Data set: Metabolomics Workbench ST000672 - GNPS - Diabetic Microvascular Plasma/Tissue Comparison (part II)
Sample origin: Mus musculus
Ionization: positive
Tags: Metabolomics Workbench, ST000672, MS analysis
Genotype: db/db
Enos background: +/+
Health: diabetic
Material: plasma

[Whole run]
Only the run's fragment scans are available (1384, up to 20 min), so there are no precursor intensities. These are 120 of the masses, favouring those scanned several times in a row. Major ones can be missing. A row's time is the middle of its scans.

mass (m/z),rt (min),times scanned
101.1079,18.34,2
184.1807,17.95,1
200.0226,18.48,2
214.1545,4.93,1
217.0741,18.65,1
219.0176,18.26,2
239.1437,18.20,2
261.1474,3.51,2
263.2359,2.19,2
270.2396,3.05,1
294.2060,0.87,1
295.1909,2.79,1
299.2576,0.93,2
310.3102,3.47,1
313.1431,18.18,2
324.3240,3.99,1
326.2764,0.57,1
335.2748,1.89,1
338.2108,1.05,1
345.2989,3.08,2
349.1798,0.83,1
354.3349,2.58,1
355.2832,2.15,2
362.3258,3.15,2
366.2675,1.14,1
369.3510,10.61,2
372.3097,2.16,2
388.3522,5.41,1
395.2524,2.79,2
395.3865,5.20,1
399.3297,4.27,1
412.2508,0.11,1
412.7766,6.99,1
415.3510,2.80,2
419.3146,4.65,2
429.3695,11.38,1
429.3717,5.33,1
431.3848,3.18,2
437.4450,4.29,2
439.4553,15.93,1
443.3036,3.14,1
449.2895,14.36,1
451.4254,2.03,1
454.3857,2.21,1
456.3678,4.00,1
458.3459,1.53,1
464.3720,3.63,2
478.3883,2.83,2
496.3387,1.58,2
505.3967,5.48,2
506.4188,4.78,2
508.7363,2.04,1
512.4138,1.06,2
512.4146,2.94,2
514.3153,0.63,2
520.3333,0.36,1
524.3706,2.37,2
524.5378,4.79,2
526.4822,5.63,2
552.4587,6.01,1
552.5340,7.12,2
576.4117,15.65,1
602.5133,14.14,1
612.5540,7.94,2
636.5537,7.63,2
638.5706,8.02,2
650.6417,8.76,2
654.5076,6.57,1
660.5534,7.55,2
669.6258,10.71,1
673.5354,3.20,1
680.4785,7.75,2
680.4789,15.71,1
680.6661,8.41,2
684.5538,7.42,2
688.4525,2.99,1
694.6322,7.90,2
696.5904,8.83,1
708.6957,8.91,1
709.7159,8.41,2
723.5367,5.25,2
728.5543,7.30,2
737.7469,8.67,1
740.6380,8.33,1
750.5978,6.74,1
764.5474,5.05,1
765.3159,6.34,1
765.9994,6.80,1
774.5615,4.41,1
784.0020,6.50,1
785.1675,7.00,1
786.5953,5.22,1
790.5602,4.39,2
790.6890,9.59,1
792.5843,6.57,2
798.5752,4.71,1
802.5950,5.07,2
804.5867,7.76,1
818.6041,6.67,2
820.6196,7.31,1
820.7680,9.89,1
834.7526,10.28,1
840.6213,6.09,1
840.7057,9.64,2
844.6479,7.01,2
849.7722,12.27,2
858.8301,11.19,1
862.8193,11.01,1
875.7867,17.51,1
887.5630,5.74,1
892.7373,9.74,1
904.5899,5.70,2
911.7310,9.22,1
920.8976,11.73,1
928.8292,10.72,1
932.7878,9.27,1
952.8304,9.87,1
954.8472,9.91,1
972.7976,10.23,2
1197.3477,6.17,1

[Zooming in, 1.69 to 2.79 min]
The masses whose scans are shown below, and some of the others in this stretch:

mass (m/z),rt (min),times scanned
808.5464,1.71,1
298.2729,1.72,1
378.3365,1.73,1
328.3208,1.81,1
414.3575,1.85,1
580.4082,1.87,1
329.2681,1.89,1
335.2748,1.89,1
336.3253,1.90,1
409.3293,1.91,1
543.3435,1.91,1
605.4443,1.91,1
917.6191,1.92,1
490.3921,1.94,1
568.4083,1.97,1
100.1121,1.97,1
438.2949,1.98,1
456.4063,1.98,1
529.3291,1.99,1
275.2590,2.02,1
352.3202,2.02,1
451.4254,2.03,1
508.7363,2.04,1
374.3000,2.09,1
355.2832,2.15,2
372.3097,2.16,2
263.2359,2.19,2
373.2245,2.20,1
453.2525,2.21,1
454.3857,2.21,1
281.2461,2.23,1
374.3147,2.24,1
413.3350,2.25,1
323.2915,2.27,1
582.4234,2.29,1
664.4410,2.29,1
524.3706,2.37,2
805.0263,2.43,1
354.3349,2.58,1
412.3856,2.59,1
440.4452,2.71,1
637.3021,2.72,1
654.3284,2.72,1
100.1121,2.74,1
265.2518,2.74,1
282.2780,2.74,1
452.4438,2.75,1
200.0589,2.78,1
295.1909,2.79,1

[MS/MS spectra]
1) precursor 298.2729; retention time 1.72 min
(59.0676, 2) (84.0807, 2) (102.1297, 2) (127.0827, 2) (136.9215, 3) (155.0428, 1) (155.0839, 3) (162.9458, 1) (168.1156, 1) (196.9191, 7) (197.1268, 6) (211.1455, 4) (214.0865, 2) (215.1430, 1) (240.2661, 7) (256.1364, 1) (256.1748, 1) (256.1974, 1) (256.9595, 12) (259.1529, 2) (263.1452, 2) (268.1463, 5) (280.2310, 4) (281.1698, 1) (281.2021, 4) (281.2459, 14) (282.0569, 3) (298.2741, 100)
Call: Composition C18H36NO2+; not identified further.

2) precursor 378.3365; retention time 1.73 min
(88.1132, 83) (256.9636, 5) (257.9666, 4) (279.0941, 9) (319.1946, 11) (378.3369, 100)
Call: Small ions: 88.1132 C5H14N+. Candidate ion formulas, none certain: C24H44NO2+, score 0.66. Top candidate: [M+H]+ of C24H43NO2.

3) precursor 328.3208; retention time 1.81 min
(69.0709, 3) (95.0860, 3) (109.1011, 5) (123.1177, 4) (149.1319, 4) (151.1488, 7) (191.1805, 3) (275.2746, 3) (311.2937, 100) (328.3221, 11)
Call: Composition C20H42NO2+; not identified further.
Assigned peaks: 109.1011 C8H13+; 123.1177 C9H15+; 151.1488 C11H19+; 311.2937 C20H39O2+ (NH3 lost); 328.3221 C20H42NO2+ precursor

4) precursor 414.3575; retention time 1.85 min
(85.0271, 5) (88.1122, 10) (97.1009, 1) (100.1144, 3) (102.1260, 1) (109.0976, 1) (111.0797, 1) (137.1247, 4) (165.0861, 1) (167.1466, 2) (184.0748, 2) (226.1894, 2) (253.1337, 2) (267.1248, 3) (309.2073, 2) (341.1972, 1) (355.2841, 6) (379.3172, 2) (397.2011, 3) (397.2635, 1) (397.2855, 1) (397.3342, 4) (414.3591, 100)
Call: Best ion formula, uncertain: C24H48NO4+.

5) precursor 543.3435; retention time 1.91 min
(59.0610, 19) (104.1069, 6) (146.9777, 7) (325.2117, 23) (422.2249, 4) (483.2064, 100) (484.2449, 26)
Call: Small ions: 104.1069 C5H14NO+, 59.0610 C2H7N2+.

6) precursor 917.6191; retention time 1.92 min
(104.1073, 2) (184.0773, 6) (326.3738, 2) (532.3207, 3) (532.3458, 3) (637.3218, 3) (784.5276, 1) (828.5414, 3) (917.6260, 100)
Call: Best ion formula, uncertain: C48H90N2O12P+.
Assigned peaks: 104.1073 C5H14NO+; 532.3458 C27H50NO9+; 637.3218 C29H52NO12P+•; 784.5276 C46H75NO7P+; 828.5414 C44H79NO11P+ (C4H11NO lost); 917.6260 C48H90N2O12P+ precursor

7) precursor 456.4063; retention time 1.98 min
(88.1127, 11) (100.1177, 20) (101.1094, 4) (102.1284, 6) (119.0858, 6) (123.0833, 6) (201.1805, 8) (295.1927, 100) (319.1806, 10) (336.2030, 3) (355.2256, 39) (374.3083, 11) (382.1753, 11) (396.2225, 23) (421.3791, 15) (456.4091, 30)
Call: Small ions: 119.0858 C9H11+, 102.1284 C6H16N+, 88.1127 C5H14N+.

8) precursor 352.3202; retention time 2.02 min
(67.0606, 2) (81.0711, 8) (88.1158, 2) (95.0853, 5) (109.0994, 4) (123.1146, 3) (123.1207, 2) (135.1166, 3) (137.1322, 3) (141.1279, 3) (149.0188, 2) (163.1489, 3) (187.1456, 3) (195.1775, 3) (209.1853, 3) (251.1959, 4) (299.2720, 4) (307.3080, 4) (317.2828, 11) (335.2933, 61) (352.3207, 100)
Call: Composition C22H42NO2+; not identified further.
Assigned peaks: 81.0711 C6H9+; 95.0853 C7H11+; 135.1166 C10H15+; 137.1322 C10H17+; 141.1279 C9H17O+; 163.1489 C12H19+; 299.2720 C22H35+ (2 H2O + NH3 lost); 317.2828 C22H37O+ (H2O + NH3 lost); 335.2933 C22H39O2+ (NH3 lost); 352.3207 C22H42NO2+ precursor

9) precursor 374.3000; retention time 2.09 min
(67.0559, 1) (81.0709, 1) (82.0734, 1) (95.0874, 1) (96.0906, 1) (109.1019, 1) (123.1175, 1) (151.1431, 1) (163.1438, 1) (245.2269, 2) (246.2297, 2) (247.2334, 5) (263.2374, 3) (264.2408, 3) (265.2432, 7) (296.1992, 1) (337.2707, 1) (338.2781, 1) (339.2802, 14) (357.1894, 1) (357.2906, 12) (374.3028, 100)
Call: Best ion formula, uncertain: C22H41NNaO2+. Another ion of the same compound would help confirm this.

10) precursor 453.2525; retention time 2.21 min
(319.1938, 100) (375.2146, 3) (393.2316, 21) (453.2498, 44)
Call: Precursor loses C2H4O2 to 393.2316. Candidate ion formulas, none certain: C30H33N2O2+, score 0.40.

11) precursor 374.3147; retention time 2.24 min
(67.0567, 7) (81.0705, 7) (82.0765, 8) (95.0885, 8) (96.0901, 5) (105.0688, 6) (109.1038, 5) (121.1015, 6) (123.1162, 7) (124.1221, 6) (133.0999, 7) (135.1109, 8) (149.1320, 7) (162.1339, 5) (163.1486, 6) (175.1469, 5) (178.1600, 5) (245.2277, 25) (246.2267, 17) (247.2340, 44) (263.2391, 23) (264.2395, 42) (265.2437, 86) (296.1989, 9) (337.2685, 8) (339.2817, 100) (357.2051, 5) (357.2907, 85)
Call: Precursor loses NH3 to 357.2907. Small ions: 163.1486 C12H19+, 149.1320 C11H17+, 123.1162 C9H15+, 121.1015 C9H13+, 81.0705 C6H9+.

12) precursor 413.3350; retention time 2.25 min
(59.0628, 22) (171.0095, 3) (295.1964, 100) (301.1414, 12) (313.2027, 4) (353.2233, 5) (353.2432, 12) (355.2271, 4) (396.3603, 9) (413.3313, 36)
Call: Best ion formula, uncertain: C23H45N2O4+. Another ion of the same compound would help confirm this.

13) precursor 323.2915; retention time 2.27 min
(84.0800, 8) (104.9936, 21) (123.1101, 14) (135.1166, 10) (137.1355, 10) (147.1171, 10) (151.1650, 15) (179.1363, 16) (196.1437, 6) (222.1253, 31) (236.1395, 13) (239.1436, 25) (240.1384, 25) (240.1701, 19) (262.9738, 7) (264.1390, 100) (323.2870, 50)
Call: Small ions: 84.0800 C5H10N+.

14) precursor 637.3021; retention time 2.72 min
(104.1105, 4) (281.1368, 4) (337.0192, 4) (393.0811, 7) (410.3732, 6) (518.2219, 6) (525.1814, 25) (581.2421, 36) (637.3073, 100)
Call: Best ion formula, uncertain: C33H51O8P2+. Another ion of the same compound would help confirm this.
Assigned peaks: 281.1368 C15H21O5+; 525.1814 C25H35O8P2+; 581.2421 C29H43O8P2+ (C4H8 lost); 637.3073 C33H51O8P2+ precursor

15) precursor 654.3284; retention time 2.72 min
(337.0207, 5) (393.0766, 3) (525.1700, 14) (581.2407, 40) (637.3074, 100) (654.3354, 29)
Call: [M+NH4]+ of C33H50O8P2; best candidate, uncertain: CC(C)(C)c1ccc(OP2(=O)OCC3(CO2)COP(=O)(Oc2ccc(C(C)(C)C)cc2C(C)(C)C)OC3)c(C(C)(C)C)c1.
Possible structures for C33H50O8P2 [M+NH4]+ (probability): CC(C)(C)c1ccc(OP2(=O)OCC3(CO2)COP(=O)(Oc2ccc(C(C)(C)C)cc2C(C)(C)C)OC3)c(C(C)(C)C)c1, p=0.60; other, p=0.40
Assigned peaks: 581.2407 C29H43O8P2+ (C4H11N lost); 637.3074 C33H51O8P2+ (NH3 lost); 654.3354 C33H54NO8P2+ precursor

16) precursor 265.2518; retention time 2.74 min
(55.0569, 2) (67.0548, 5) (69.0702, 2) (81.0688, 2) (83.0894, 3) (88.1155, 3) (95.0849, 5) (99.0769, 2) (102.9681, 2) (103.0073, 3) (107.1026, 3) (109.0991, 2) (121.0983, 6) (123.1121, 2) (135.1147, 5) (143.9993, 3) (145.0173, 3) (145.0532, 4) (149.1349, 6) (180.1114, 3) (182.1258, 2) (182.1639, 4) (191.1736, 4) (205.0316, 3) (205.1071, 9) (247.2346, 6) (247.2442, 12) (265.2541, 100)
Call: Composition C18H33O+; not identified further.

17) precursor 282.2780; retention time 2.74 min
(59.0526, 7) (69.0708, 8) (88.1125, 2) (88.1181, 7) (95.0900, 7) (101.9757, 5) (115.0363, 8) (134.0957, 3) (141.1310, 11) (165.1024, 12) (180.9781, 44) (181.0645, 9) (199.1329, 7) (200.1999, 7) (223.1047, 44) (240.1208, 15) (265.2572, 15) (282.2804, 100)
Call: Best ion formula, uncertain: C18H36NO+.

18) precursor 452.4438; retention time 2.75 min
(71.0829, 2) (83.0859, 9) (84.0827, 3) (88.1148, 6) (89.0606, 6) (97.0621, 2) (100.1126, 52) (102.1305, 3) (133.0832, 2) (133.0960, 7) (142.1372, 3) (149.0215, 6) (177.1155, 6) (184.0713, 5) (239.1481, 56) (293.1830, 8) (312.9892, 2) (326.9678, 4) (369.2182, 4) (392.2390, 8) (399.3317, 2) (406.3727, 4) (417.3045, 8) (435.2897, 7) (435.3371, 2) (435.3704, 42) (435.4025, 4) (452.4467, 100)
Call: Small ions: 100.1126 C6H14N+, 89.0606 C4H9O2+, 83.0859 C6H11+.

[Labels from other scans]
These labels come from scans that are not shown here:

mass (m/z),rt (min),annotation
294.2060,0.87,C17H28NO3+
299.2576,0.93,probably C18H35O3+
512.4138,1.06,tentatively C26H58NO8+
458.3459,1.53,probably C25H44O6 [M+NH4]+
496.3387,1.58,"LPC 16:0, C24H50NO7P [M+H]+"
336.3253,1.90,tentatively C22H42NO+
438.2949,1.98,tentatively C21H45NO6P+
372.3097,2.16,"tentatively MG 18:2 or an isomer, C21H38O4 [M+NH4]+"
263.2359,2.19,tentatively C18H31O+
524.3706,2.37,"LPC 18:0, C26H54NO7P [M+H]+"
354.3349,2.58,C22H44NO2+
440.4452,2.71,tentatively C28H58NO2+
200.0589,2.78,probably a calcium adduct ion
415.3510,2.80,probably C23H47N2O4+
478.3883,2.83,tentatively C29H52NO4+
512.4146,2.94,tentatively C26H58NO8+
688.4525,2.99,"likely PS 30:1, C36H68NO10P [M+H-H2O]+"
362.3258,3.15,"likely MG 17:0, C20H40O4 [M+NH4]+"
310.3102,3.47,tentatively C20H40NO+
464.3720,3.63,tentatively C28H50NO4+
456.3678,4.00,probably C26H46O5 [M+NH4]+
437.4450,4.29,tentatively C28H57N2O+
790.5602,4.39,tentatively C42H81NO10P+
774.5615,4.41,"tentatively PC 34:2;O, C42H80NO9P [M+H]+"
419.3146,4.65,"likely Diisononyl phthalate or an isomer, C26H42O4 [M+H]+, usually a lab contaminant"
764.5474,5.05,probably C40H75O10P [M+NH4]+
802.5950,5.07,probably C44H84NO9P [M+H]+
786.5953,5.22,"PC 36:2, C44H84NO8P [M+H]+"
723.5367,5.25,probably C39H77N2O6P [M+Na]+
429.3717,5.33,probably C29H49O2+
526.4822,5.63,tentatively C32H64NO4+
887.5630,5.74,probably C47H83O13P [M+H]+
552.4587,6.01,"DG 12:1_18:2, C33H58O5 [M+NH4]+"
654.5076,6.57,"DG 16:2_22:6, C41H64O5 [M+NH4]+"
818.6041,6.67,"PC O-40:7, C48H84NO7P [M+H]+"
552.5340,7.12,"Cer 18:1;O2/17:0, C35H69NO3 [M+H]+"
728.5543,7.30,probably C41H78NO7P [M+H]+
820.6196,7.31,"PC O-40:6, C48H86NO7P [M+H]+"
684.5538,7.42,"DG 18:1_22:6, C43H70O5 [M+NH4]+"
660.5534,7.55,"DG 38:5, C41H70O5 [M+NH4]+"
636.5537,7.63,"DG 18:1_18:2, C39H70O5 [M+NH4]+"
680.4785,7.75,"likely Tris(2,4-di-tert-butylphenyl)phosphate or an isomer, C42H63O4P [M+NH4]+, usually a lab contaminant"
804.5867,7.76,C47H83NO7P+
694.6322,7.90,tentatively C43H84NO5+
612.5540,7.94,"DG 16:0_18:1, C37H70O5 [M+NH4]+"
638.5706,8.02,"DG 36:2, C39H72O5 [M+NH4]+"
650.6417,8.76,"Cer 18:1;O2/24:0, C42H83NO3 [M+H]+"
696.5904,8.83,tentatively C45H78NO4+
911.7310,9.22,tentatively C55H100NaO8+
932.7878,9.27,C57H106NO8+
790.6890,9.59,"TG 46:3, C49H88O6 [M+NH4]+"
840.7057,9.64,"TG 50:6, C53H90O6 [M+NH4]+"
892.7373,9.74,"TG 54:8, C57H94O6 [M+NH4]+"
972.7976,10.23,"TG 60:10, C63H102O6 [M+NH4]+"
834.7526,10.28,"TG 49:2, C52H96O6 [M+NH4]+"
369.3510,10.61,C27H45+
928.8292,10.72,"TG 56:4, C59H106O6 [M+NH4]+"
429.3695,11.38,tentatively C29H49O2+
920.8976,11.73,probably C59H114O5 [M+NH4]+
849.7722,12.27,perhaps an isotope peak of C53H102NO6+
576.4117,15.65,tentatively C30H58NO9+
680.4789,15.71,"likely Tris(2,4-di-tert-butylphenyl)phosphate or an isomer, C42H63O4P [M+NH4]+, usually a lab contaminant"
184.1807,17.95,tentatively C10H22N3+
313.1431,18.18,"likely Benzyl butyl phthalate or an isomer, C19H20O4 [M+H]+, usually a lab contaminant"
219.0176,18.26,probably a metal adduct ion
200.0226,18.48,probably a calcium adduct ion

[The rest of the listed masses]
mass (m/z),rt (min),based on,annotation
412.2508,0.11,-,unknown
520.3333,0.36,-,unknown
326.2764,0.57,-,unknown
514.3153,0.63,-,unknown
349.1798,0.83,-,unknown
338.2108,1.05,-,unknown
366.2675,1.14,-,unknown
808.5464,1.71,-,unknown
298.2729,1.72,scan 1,probably C18H36NO2+
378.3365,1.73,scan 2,unknown
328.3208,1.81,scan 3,C20H42NO2+
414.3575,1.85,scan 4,tentatively C24H48NO4+
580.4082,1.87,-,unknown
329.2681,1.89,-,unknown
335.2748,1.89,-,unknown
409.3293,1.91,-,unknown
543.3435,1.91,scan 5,unknown
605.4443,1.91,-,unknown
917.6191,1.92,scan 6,tentatively C48H90N2O12P+
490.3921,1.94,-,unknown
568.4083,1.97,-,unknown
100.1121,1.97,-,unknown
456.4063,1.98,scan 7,unknown
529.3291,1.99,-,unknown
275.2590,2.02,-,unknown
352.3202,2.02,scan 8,C22H42NO2+
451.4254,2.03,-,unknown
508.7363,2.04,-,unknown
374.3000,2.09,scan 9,tentatively C22H41NNaO2+
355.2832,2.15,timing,probably [M+H]+ of the molecule that gives 372.3097 (tentatively MG 18:2 or an isomer)
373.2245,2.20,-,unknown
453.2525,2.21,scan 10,unknown
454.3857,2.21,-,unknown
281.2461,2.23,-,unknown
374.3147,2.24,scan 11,unknown
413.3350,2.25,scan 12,tentatively C23H45N2O4+
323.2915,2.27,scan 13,unknown
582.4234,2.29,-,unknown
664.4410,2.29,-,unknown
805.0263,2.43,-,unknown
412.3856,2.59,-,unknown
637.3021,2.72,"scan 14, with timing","probably [M+H]+ of the molecule that gives 654.3284 (C33H50O8P2), usually a lab contaminant"
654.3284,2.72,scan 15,"tentatively CC(C)(C)c1ccc(OP2(=O)OCC3(CO2)COP(=O)(Oc2ccc(C(C)(C)C)cc2C(C)(C)C)OC3)c(C(C)(C)C)c1, C33H50O8P2 [M+NH4]+, usually a lab contaminant"
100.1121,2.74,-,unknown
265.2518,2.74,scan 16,probably C18H33O+
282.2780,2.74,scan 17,tentatively C18H36NO+
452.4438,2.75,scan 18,unknown
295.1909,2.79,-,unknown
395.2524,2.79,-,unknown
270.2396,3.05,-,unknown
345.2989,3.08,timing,probably [M+H]+ of the molecule that gives 362.3258 (likely MG 17:0)
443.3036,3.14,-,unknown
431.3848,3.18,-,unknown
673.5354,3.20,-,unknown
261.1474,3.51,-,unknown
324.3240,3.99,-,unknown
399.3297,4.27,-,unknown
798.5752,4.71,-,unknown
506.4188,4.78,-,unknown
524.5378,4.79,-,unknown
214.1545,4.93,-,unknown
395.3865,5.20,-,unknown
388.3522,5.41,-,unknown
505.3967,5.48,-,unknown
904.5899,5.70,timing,probably [M+NH4]+ of the molecule that gives 887.5630 (C47H83O13P)
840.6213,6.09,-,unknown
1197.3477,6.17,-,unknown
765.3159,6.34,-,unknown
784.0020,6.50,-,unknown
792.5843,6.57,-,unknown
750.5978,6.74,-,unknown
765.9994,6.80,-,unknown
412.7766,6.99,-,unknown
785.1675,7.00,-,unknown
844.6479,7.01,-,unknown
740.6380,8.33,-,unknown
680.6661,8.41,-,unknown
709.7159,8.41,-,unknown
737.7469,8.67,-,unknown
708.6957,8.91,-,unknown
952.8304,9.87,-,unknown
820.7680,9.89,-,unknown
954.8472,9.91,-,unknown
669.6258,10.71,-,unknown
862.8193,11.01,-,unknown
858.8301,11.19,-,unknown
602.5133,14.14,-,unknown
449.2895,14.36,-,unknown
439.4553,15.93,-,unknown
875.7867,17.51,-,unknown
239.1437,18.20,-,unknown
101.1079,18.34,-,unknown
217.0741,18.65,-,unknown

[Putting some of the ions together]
- At 2.16 min, 2 masses probably come from one molecule, tentatively MG 18:2 or an isomer (C21H38O4): 372.3097 [M+NH4]+ and 355.2832 [M+H]+.
- At 2.72 min, 2 masses probably come from one molecule, tentatively CC(C)(C)c1ccc(OP2(=O)OCC3(CO2)COP(=O)(Oc2ccc(C(C)(C)C)cc2C(C)(C)C)OC3)c(C(C)(C)C)c1 (C33H50O8P2), usually a lab contaminant: 654.3284 [M+NH4]+ and 637.3021 [M+H]+.
- At 3.15 min, 2 masses probably come from one molecule, likely MG 17:0 (C20H40O4): 362.3258 [M+NH4]+ and 345.2989 [M+H]+.
- At 5.74 min, 2 masses probably come from one molecule, C47H83O13P: 887.5630 [M+H]+ and 904.5899 [M+NH4]+.